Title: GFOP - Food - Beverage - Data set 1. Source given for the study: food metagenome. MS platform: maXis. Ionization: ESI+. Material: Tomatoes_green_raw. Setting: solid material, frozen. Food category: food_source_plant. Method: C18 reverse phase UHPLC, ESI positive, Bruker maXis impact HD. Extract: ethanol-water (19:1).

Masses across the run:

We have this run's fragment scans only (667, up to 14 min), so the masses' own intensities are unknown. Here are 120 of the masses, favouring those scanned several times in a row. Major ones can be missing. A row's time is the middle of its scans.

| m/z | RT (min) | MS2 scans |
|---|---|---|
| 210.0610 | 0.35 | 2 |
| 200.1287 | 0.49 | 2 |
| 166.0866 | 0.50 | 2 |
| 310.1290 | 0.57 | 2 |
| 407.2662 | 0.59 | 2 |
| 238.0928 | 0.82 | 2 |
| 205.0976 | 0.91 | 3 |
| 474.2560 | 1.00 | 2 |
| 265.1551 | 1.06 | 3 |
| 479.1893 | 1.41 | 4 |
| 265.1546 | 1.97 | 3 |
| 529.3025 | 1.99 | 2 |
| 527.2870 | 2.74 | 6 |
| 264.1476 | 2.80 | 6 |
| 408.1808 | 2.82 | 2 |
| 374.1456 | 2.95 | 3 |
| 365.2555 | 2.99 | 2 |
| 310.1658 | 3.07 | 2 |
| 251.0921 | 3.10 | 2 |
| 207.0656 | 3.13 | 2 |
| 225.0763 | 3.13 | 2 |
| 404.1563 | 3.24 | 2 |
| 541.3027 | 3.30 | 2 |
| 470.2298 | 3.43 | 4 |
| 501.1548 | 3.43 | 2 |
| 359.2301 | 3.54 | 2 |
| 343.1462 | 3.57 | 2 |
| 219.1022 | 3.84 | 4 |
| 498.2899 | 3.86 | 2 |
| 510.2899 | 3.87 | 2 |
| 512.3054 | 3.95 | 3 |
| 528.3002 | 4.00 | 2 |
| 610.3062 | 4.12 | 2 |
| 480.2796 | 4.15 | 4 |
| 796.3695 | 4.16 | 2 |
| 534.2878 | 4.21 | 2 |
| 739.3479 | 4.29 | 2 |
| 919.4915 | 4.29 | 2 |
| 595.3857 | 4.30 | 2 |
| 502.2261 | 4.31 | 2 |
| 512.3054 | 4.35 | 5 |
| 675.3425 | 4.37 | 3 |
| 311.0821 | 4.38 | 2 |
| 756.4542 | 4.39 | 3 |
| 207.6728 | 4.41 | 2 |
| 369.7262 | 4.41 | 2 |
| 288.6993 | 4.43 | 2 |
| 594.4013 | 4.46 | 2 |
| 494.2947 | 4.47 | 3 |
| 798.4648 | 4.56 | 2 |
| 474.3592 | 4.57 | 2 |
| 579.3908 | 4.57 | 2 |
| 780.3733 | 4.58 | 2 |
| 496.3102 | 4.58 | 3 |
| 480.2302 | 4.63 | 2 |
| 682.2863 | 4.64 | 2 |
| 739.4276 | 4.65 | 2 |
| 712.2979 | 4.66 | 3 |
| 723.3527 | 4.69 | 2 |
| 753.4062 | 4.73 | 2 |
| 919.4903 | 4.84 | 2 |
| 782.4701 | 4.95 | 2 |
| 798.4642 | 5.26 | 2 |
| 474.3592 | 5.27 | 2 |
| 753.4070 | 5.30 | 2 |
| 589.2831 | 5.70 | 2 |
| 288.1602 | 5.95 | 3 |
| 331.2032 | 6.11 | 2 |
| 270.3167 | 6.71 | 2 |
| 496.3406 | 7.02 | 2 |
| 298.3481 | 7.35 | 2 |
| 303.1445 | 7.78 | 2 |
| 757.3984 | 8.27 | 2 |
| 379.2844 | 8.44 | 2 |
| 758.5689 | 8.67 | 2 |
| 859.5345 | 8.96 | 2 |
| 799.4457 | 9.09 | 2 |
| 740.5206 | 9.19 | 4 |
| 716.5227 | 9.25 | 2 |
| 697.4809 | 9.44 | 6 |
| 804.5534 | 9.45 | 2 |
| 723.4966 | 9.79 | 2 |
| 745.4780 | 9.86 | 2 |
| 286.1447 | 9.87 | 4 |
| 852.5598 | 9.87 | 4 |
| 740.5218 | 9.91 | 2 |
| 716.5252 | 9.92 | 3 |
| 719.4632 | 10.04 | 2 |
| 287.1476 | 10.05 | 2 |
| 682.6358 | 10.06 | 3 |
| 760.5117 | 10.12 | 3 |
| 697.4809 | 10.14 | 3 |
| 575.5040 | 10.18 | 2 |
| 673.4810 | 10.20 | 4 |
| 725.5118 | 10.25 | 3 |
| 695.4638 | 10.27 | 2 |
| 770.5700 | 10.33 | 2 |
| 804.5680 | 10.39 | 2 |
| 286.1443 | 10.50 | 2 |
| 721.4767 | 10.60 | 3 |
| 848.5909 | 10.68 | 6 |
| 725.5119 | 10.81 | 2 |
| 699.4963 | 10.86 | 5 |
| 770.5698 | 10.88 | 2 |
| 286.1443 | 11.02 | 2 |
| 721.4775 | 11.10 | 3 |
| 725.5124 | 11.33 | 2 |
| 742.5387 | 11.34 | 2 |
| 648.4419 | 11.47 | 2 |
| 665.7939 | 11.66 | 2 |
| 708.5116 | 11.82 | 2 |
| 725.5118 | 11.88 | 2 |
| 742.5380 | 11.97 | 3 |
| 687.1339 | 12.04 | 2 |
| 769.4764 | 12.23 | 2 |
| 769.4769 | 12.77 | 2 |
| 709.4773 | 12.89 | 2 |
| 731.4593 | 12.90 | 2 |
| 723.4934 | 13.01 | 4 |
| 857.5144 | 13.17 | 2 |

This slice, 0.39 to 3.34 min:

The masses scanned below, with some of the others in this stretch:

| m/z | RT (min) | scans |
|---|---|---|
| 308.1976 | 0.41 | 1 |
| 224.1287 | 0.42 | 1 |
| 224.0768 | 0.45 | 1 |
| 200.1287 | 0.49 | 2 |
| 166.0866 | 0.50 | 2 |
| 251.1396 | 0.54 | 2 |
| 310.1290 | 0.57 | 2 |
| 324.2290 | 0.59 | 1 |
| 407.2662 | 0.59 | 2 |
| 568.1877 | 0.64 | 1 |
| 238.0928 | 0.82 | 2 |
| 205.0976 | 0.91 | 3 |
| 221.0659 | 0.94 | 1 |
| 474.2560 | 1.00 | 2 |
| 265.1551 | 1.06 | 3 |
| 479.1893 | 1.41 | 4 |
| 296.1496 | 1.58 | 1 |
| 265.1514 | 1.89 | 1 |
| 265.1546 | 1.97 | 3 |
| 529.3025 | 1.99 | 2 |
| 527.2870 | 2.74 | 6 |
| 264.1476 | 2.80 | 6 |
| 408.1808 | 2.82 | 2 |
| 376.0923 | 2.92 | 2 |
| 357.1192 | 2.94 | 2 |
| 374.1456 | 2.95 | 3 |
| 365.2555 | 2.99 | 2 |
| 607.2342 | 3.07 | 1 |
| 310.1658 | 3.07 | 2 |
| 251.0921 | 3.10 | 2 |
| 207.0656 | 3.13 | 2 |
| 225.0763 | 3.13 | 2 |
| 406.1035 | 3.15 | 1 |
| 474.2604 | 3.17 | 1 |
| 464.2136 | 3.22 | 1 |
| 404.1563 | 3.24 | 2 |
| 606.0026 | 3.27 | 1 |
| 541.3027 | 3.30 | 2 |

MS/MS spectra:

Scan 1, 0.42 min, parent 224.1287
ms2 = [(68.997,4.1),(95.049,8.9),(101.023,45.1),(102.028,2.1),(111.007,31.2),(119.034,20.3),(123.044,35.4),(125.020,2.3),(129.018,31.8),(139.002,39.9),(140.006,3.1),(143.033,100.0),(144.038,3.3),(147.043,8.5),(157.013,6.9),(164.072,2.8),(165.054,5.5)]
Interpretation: Best ion formula, uncertain: C12H18NO3+. Some main peaks are unassigned, so the spectrum may be mixed.

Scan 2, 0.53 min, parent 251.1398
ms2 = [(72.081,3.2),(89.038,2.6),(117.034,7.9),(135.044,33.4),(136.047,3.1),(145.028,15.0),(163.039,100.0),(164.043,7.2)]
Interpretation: Likely Caffeoyl putrescin, NCCCCNC(=O)C=Cc1ccc(O)c(O)c1 (C13H18N2O3, [M+H]+). Estimated probability 0.88. Class: Cinnamic acids and derivatives.
Annotated peaks:
117.034: C8H5O+
135.044: C8H7O2+ (*C=Cc1ccc(O)c(O)c1)
163.039: C9H7O3+ caffeoyl acylium
Chance of each structure for C13H18N2O3 [M+H]+:
Caffeoyl putrescin, NCCCCNC(=O)C=Cc1ccc(O)c(O)c1: 88%
not listed: 12%

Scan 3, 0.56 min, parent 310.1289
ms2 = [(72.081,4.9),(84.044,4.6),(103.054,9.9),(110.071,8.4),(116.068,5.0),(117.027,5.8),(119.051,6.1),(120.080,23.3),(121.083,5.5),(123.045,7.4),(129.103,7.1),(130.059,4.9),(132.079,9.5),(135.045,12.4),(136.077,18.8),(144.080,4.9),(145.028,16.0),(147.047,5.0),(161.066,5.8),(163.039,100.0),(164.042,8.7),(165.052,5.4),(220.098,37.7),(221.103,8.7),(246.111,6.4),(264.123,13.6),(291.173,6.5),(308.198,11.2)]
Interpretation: Ion formula C15H20NO6+; adduct and structure open. Estimated probability 0.97. Class: Carboxylic acids and derivatives. This scan alone may not settle the call.
Annotated peaks:
72.081: C4H10N+
84.044: C4H6NO+
103.054: C8H7+
120.080: C8H10N+
135.045: C8H7O2+
136.077: C8H10NO+
145.028: C9H5O2+
163.039: C9H7O3+
264.123: C14H18NO4+ (loss of CH2O2)
Chance of each structure for C15H21NO7 [M+H-H2O]+:
O=CC(NC(Cc1ccccc1)C(=O)O)C(O)C(O)C(O)CO: 25%
not listed: 75%

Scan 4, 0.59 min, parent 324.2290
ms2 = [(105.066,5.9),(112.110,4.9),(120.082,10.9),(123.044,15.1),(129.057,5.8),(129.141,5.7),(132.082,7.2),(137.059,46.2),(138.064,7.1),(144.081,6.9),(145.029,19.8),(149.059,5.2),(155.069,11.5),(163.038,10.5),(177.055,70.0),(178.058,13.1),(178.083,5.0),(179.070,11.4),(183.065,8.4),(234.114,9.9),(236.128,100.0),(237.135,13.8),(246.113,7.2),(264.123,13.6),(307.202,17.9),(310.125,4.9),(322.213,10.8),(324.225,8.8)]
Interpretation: Mass differences fit NH3 to 307.202. Small ions: 144.081 C10H10N+, 105.066 C3H9N2O2+. No confident formula. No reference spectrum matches.

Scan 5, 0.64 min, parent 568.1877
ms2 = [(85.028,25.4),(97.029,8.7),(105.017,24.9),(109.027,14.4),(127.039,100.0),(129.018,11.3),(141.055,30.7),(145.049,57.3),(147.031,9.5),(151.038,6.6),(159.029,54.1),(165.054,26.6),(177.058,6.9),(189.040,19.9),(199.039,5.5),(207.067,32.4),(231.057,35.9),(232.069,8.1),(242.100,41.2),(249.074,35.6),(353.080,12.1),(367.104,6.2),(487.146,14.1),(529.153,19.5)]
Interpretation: Best ion formula, uncertain: C22H34NO16+. Estimated probability 0.63.
Annotated peaks:
85.028: C4H5O2+
97.029: C5H5O2+
127.039: C6H7O3+
129.018: C5H5O4+
141.055: C7H9O3+
145.049: C6H9O4+
159.029: C6H7O5+
165.054: C9H9O3+
189.040: C7H9O6+
199.039: C12H7O3+
207.067: C14H9NO+•
487.146: C21H27O13+

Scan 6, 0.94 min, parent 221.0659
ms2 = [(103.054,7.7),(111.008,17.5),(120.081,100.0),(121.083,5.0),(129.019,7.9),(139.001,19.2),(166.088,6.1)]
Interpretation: No confident formula. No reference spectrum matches.

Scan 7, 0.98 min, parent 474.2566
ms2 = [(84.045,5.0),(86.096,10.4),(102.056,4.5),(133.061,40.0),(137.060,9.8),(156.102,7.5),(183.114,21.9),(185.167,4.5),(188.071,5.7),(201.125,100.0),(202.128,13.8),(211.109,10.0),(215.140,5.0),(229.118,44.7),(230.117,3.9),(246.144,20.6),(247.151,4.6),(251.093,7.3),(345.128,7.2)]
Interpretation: Likely formula C20H35N5O8 ([M+H]+, ion C20H36N5O8+).

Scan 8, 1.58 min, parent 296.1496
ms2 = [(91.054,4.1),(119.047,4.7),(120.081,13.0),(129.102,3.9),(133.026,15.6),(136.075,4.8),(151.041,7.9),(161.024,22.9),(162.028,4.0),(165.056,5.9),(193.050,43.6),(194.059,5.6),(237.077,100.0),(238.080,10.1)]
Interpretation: Ion formula C15H22NO5+; adduct and structure open.

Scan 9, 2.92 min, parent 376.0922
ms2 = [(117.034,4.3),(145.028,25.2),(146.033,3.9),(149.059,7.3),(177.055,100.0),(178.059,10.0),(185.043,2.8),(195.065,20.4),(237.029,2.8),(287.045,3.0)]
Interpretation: No confident formula. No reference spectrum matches.

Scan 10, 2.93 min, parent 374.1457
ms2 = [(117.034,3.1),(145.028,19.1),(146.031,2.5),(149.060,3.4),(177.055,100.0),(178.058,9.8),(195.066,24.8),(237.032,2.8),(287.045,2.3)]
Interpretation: [M+NH4]+ of C16H20O9; a weak lead is COc1cc(C=CC(=O)O)ccc1OC1OC(CO)C(O)C(O)C1O or something close to it. Estimated probability 0.53. Class: Organooxygen compounds.
Annotated peaks:
145.028: C9H5O2+
177.055: C10H9O3+
195.066: C10H11O4+
Chance of each structure for C16H20O9 [M+NH4]+:
COc1cc(C=CC(=O)O)ccc1OC1OC(CO)C(O)C(O)C1O: 36%
Feruloyl Hexoside, COc1cc(C=CC(=O)OC2OC(CO)C(O)C(O)C2O)ccc1O: 12%
not listed: 52%

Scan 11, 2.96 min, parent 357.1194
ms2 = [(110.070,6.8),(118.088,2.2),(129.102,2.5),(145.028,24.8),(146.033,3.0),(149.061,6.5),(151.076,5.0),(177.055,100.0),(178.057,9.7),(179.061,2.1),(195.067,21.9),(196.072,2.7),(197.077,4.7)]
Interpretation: Comes out with scan 10, and the two masses fit one molecule, C16H20O9, as [M+NH4]+ there and [M+H]+ here. That would make the ion C16H21O9+.
Annotated peaks:
145.028: C9H5O2+
151.076: C9H11O2+
177.055: C10H9O3+

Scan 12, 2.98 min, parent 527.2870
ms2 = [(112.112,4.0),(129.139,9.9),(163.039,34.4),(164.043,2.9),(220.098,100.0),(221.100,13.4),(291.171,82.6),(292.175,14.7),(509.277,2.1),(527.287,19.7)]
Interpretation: [M+H]+ of C28H38N4O6; best candidate, uncertain: O=C(C=Cc1ccc(O)c(O)c1)NCCCNCCCCNCCCNC(=O)C=Cc1ccc(O)c(O)c1. Estimated probability 0.54. Class: Cinnamic acids and derivatives.
Annotated peaks:
129.139: C7H17N2+
163.039: C9H7O3+
220.098: C12H14NO3+
291.171: C16H23N2O3+
527.287: C28H39N4O6+ precursor
Chance of each structure for C28H38N4O6 [M+H]+:
O=C(C=Cc1ccc(O)c(O)c1)NCCCNCCCCNCCCNC(=O)C=Cc1ccc(O)c(O)c1: 54%
NCCCNCCCCN(CCCNC(=O)C=Cc1ccc(O)c(O)c1)C(=O)C=Cc1ccc(O)c(O)c1: 4%
NCCCN(CCCCN(CCCN)C(=O)C=Cc1ccc(O)c(O)c1)C(=O)C=Cc1ccc(O)c(O)c1: 4%
not listed: 38%

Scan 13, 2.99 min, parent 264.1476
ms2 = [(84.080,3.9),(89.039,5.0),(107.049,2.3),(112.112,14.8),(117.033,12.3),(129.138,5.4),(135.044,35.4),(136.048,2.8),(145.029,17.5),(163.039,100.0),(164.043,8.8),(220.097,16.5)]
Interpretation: Small ions: 129.138 C7H17N2+, 112.112 C7H14N+, 89.039 C7H5+. No confident formula. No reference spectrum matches.

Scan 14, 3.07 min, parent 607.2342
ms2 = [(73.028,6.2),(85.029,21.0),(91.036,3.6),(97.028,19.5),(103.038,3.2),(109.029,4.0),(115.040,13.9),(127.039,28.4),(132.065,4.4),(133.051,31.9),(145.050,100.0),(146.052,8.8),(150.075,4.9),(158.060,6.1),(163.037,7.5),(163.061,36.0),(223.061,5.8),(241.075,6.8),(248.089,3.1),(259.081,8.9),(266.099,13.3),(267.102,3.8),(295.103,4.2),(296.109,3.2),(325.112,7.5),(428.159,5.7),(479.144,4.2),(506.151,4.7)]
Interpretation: Likely formula C25H35NO15 ([M+NH4]+, ion C25H39N2O15+). Estimated probability 0.86. Class: Organooxygen compounds.
Annotated peaks:
73.028: C3H5O2+
85.029: C4H5O2+
97.028: C5H5O2+
115.040: C5H7O3+
127.039: C6H7O3+
132.065: C5H10NO3+
145.050: C6H9O4+
150.075: C5H12NO4+
158.060: C10H8NO+
163.061: C6H11O5+
223.061: C11H11O5+
259.081: C11H15O7+
295.103: C11H19O9+
325.112: C12H21O10+
506.151: C20H28NO14+

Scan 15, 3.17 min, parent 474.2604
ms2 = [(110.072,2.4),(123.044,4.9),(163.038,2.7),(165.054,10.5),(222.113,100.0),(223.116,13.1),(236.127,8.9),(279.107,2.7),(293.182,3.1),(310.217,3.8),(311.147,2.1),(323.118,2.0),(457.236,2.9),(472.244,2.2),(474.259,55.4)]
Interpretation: Likely Di-dihydrocaffeoyl spermidine, O=C(CCc1ccc(O)c(O)c1)NCCCCNCCCNC(=O)CCc1ccc(O)c(O)c1 (C25H35N3O6, [M+H]+). Estimated probability 0.79. Class: Phenols.
Annotated peaks:
123.044: C7H7O2+ (*Cc1ccc(O)c(O)c1)
165.054: C9H9O3+ (*C(=O)CCc1ccc(O)c(O)c1)
222.113: C12H16NO3+ (*CCCNC(=O)CCc1ccc(O)c(O)c1)
236.127: C13H18NO3+ (*CCCCNC(=O)CCc1ccc(O)c(O)c1)
474.259: C25H36N3O6+ precursor
Chance of each structure for C25H35N3O6 [M+H]+:
Di-dihydrocaffeoyl spermidine, O=C(CCc1ccc(O)c(O)c1)NCCCCNCCCNC(=O)CCc1ccc(O)c(O)c1: 79%
NCCCCN(CCCNC(=O)CCc1ccc(O)c(O)c1)C(=O)CCc1ccc(O)c(O)c1: 6%
NCCCNCCCCN(C(=O)CCc1ccc(O)c(O)c1)C(=O)CCc1ccc(O)c(O)c1: 3%
NCCCN(CCCCNC(=O)CCc1ccc(O)c(O)c1)C(=O)CCc1ccc(O)c(O)c1: 3%
not listed: 9%

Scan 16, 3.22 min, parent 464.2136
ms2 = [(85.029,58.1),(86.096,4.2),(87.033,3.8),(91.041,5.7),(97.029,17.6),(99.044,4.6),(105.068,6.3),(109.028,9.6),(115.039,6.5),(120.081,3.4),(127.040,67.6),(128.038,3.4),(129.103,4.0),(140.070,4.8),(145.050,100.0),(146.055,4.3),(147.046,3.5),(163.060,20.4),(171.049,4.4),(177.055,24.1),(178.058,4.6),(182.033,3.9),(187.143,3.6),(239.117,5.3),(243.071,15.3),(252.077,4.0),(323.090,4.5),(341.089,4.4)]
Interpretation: [M+NH4]+ of C20H30O11; a weak lead is OCC1OC(OCC2OC(OCCc3ccccc3)C(O)C(O)C2O)C(O)C(O)C1O or something close to it. Estimated probability 0.52. Class: Organooxygen compounds.
Annotated peaks:
85.029: C4H5O2+
97.029: C5H5O2+
99.044: C5H7O2+
109.028: C6H5O2+
115.039: C5H7O3+
127.040: C6H7O3+
145.050: C6H9O4+
163.060: C6H11O5+
177.055: C10H9O3+
243.071: C7H15O9+
Chance of each structure for C20H30O11 [M+NH4]+:
OCC1OC(OCC2OC(OCCc3ccccc3)C(O)C(O)C2O)C(O)C(O)C1O: 26%
Phenethyl sophoroside, OCC1OC(OC2C(OCCc3ccccc3)OC(CO)C(O)C2O)C(O)C(O)C1O: 5%
CC(OC1OC(COC2OC(CO)C(O)C(O)C2O)C(O)C(O)C1O)c1ccccc1: 3%
not listed: 66%

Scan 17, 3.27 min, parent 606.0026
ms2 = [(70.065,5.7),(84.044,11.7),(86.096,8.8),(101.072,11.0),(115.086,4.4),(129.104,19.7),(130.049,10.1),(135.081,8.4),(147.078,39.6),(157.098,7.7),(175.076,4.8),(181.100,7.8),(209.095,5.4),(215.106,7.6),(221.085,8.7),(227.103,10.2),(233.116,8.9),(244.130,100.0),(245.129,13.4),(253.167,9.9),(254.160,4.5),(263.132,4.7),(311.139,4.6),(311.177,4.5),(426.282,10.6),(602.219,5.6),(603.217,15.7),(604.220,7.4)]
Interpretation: Small ions: 135.081 C9H11O+, 130.049 C5H8NO3+, 86.096 C5H12N+, 84.044 C4H6NO+, 70.065 C4H8N+. No confident formula. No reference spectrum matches.

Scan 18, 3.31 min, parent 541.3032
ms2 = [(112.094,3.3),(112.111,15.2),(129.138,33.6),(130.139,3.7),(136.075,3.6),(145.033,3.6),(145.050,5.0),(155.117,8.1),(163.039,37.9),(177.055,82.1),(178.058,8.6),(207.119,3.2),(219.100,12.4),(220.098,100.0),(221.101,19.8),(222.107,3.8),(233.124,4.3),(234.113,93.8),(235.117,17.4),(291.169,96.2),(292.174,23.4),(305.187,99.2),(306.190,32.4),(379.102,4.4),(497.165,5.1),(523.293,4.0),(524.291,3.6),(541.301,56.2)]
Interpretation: Likely formula C29H40N4O6 ([M+H]+, ion C29H41N4O6+). Estimated probability 0.99.
Annotated peaks:
112.111: C7H14N+
129.138: C7H17N2+
155.117: C8H15N2O+
163.039: C9H7O3+
177.055: C10H9O3+
219.100: C11H13N3O2+•
233.124: C8H17N4O4+
234.113: C13H16NO3+
291.169: C16H23N2O3+
305.187: C17H25N2O3+
523.293: C29H39N4O5+ (loss of H2O)
541.301: C29H41N4O6+ precursor
Chance of each structure for C29H40N4O6 [M+H]+:
COc1cc(C=CC(=O)N(CCCNCCCCNCCCN)C(=O)C=Cc2ccc(O)c(O)c2)ccc1O: 16%
COc1cc(C=CC(=O)NCCCNCCCCNCCCNC(=O)C=Cc2ccc(O)c(O)c2)ccc1O (in silico): 13%
not listed: 71%

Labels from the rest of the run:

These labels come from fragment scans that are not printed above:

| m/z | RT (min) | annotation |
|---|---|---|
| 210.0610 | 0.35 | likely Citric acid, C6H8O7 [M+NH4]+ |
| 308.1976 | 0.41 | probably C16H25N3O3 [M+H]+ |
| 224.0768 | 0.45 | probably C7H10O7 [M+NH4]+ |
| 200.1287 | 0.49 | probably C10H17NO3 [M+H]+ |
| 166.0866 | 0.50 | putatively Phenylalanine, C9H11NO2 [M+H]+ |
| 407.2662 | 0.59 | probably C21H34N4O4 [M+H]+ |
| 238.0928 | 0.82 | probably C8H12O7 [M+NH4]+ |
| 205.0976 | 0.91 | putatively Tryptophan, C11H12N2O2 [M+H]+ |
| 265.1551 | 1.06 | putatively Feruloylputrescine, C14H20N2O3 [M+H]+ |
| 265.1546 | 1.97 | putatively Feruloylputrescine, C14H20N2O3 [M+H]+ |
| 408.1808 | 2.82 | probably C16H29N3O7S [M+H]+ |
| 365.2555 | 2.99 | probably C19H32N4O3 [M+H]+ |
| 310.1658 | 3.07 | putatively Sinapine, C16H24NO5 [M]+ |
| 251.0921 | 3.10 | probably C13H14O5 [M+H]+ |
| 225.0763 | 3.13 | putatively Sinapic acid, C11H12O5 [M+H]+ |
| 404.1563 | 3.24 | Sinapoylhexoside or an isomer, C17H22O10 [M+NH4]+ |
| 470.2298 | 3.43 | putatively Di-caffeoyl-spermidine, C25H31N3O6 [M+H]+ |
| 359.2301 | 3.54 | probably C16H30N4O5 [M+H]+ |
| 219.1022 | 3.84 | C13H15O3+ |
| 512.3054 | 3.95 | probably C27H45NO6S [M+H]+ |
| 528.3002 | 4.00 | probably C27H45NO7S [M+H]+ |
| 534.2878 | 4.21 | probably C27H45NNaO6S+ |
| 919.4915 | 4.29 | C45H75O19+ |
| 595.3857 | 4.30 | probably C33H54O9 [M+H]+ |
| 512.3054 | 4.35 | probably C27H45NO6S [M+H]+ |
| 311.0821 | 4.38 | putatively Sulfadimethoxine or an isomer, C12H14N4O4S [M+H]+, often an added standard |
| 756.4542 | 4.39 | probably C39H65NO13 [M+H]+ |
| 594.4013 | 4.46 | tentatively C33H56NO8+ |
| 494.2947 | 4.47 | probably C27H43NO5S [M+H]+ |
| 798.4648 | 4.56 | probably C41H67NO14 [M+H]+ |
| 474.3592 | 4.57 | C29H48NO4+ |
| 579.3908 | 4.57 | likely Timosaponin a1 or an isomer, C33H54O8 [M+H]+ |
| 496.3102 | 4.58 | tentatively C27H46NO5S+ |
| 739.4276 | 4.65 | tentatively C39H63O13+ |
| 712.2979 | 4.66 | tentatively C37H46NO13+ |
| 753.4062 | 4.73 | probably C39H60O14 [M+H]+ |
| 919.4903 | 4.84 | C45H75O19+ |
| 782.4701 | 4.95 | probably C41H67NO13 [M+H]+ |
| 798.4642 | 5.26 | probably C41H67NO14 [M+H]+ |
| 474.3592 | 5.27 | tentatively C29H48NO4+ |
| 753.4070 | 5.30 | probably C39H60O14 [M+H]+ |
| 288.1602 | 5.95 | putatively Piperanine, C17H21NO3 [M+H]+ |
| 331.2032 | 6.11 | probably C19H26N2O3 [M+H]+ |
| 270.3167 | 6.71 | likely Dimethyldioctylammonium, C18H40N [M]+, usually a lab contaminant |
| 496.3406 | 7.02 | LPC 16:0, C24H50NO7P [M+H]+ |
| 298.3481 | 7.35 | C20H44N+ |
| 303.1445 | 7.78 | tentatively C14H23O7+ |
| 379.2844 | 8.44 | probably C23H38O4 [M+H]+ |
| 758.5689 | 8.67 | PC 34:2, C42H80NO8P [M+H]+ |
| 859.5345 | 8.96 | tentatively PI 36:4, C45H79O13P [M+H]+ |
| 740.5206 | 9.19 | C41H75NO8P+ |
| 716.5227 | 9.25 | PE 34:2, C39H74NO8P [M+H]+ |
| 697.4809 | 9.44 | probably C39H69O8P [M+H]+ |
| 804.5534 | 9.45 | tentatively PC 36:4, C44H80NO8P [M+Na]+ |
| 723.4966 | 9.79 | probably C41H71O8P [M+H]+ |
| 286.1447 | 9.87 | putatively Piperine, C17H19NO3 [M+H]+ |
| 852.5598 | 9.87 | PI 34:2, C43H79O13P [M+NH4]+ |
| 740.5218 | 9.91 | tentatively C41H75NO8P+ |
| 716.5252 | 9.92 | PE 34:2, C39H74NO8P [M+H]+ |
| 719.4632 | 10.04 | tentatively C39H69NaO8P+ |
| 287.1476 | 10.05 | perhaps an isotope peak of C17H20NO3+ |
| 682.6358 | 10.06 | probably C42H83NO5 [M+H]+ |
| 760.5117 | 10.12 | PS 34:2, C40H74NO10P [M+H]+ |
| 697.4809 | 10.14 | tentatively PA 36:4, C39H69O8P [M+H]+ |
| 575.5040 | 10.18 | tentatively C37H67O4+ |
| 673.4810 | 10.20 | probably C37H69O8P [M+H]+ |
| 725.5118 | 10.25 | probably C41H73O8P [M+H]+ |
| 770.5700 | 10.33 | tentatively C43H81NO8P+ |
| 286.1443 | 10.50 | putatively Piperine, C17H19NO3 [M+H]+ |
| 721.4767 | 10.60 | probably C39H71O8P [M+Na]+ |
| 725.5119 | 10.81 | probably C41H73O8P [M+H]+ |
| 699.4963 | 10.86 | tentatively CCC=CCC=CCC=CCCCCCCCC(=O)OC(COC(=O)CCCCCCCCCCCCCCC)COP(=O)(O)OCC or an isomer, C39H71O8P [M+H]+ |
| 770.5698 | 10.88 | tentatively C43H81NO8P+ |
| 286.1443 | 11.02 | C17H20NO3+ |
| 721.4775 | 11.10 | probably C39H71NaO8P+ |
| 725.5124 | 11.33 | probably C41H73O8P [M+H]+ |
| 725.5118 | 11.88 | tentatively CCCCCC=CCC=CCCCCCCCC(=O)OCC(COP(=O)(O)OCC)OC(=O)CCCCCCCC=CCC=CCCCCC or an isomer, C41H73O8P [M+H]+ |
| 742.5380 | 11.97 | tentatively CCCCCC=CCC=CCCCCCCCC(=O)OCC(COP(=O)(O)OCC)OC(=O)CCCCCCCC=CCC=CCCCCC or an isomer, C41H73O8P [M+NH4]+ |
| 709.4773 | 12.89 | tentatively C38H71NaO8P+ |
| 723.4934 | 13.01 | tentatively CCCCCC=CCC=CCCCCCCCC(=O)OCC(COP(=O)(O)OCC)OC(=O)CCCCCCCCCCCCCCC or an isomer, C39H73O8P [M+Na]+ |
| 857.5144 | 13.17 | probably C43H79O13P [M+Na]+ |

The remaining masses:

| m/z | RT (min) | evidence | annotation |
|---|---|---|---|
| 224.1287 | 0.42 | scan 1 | tentatively C12H18NO3+ (the spectrum may be mixed) |
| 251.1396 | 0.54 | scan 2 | likely Caffeoyl putrescin, C13H18N2O3 [M+H]+ |
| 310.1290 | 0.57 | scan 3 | probably C15H20NO6+ |
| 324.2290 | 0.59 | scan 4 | unknown |
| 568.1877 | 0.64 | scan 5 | tentatively C22H34NO16+ |
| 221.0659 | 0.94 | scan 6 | unknown |
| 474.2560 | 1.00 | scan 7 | probably C20H35N5O8 [M+H]+ |
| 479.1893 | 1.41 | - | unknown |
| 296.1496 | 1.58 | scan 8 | probably C15H22NO5+ |
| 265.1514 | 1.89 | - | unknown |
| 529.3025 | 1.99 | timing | probably [2M+H]+ of the molecule that gives 265.1546 (putatively Feruloylputrescine) |
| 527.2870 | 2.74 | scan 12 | tentatively O=C(C=Cc1ccc(O)c(O)c1)NCCCNCCCCNCCCNC(=O)C=Cc1ccc(O)c(O)c1, C28H38N4O6 [M+H]+ |
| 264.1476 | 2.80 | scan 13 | unknown |
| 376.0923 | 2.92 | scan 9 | unknown |
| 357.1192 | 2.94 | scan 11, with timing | probably [M+H]+ of the molecule that gives 374.1456 (tentatively COc1cc(C=CC(=O)O)ccc1OC1OC(CO)C(O)C(O)C1O or an isomer) |
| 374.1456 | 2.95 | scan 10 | tentatively COc1cc(C=CC(=O)O)ccc1OC1OC(CO)C(O)C(O)C1O or an isomer, C16H20O9 [M+NH4]+ |
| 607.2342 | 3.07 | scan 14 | probably C25H35NO15 [M+NH4]+ |
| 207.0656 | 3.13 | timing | probably [M+H-H2O]+ of the molecule that gives 225.0763 (putatively Sinapic acid) |
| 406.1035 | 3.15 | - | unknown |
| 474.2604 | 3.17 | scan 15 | likely Di-dihydrocaffeoyl spermidine, C25H35N3O6 [M+H]+ |
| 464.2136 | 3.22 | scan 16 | tentatively OCC1OC(OCC2OC(OCCc3ccccc3)C(O)C(O)C2O)C(O)C(O)C1O or an isomer, C20H30O11 [M+NH4]+ |
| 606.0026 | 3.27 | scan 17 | unknown |
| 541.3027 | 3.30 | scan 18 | probably C29H40N4O6 [M+H]+ |
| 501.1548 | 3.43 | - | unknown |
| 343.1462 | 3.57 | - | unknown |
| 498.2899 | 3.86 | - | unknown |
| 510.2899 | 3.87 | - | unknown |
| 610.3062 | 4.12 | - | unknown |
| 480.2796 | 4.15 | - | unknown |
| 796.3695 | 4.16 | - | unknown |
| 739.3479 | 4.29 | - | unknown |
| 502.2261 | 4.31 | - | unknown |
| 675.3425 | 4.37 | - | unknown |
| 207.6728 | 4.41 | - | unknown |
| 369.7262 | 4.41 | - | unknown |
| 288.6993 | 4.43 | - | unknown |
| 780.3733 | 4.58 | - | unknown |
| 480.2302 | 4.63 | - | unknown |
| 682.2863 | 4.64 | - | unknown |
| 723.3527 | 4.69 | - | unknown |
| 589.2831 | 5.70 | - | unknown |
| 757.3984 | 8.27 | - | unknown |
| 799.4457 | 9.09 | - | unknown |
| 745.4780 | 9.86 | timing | probably [M+Na]+ of the molecule that gives 723.4966 (C41H71O8P) |
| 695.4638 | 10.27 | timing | probably [M+Na]+ of the molecule that gives 673.4810 (C37H69O8P) |
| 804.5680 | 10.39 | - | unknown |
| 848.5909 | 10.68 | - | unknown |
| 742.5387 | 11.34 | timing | probably [M+NH4]+ of the molecule that gives 725.5124 (C41H73O8P) |
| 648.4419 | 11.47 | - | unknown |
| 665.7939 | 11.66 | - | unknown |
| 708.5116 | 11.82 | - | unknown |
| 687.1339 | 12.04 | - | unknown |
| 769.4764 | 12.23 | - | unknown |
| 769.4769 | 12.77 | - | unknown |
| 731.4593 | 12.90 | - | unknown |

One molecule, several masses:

- At 1.97 min, 2 masses probably come from one molecule, putatively Feruloylputrescine (C14H20N2O3): 265.1546 [M+H]+ and 529.3025 [2M+H]+.
- At 2.95 min, 2 masses probably come from one molecule, tentatively COc1cc(C=CC(=O)O)ccc1OC1OC(CO)C(O)C(O)C1O or an isomer (C16H20O9): 374.1456 [M+NH4]+ and 357.1192 [M+H]+.
- At 3.13 min, 2 masses probably come from one molecule, putatively Sinapic acid (C11H12O5): 225.0763 [M+H]+ and 207.0656 [M+H-H2O]+.
- At 9.79 min, 2 masses probably come from one molecule, C41H71O8P: 723.4966 [M+H]+ and 745.4780 [M+Na]+.
- At 10.20 min, 2 masses probably come from one molecule, C37H69O8P: 673.4810 [M+H]+ and 695.4638 [M+Na]+.
- At 11.33 min, 2 masses probably come from one molecule, C41H73O8P: 725.5124 [M+H]+ and 742.5387 [M+NH4]+.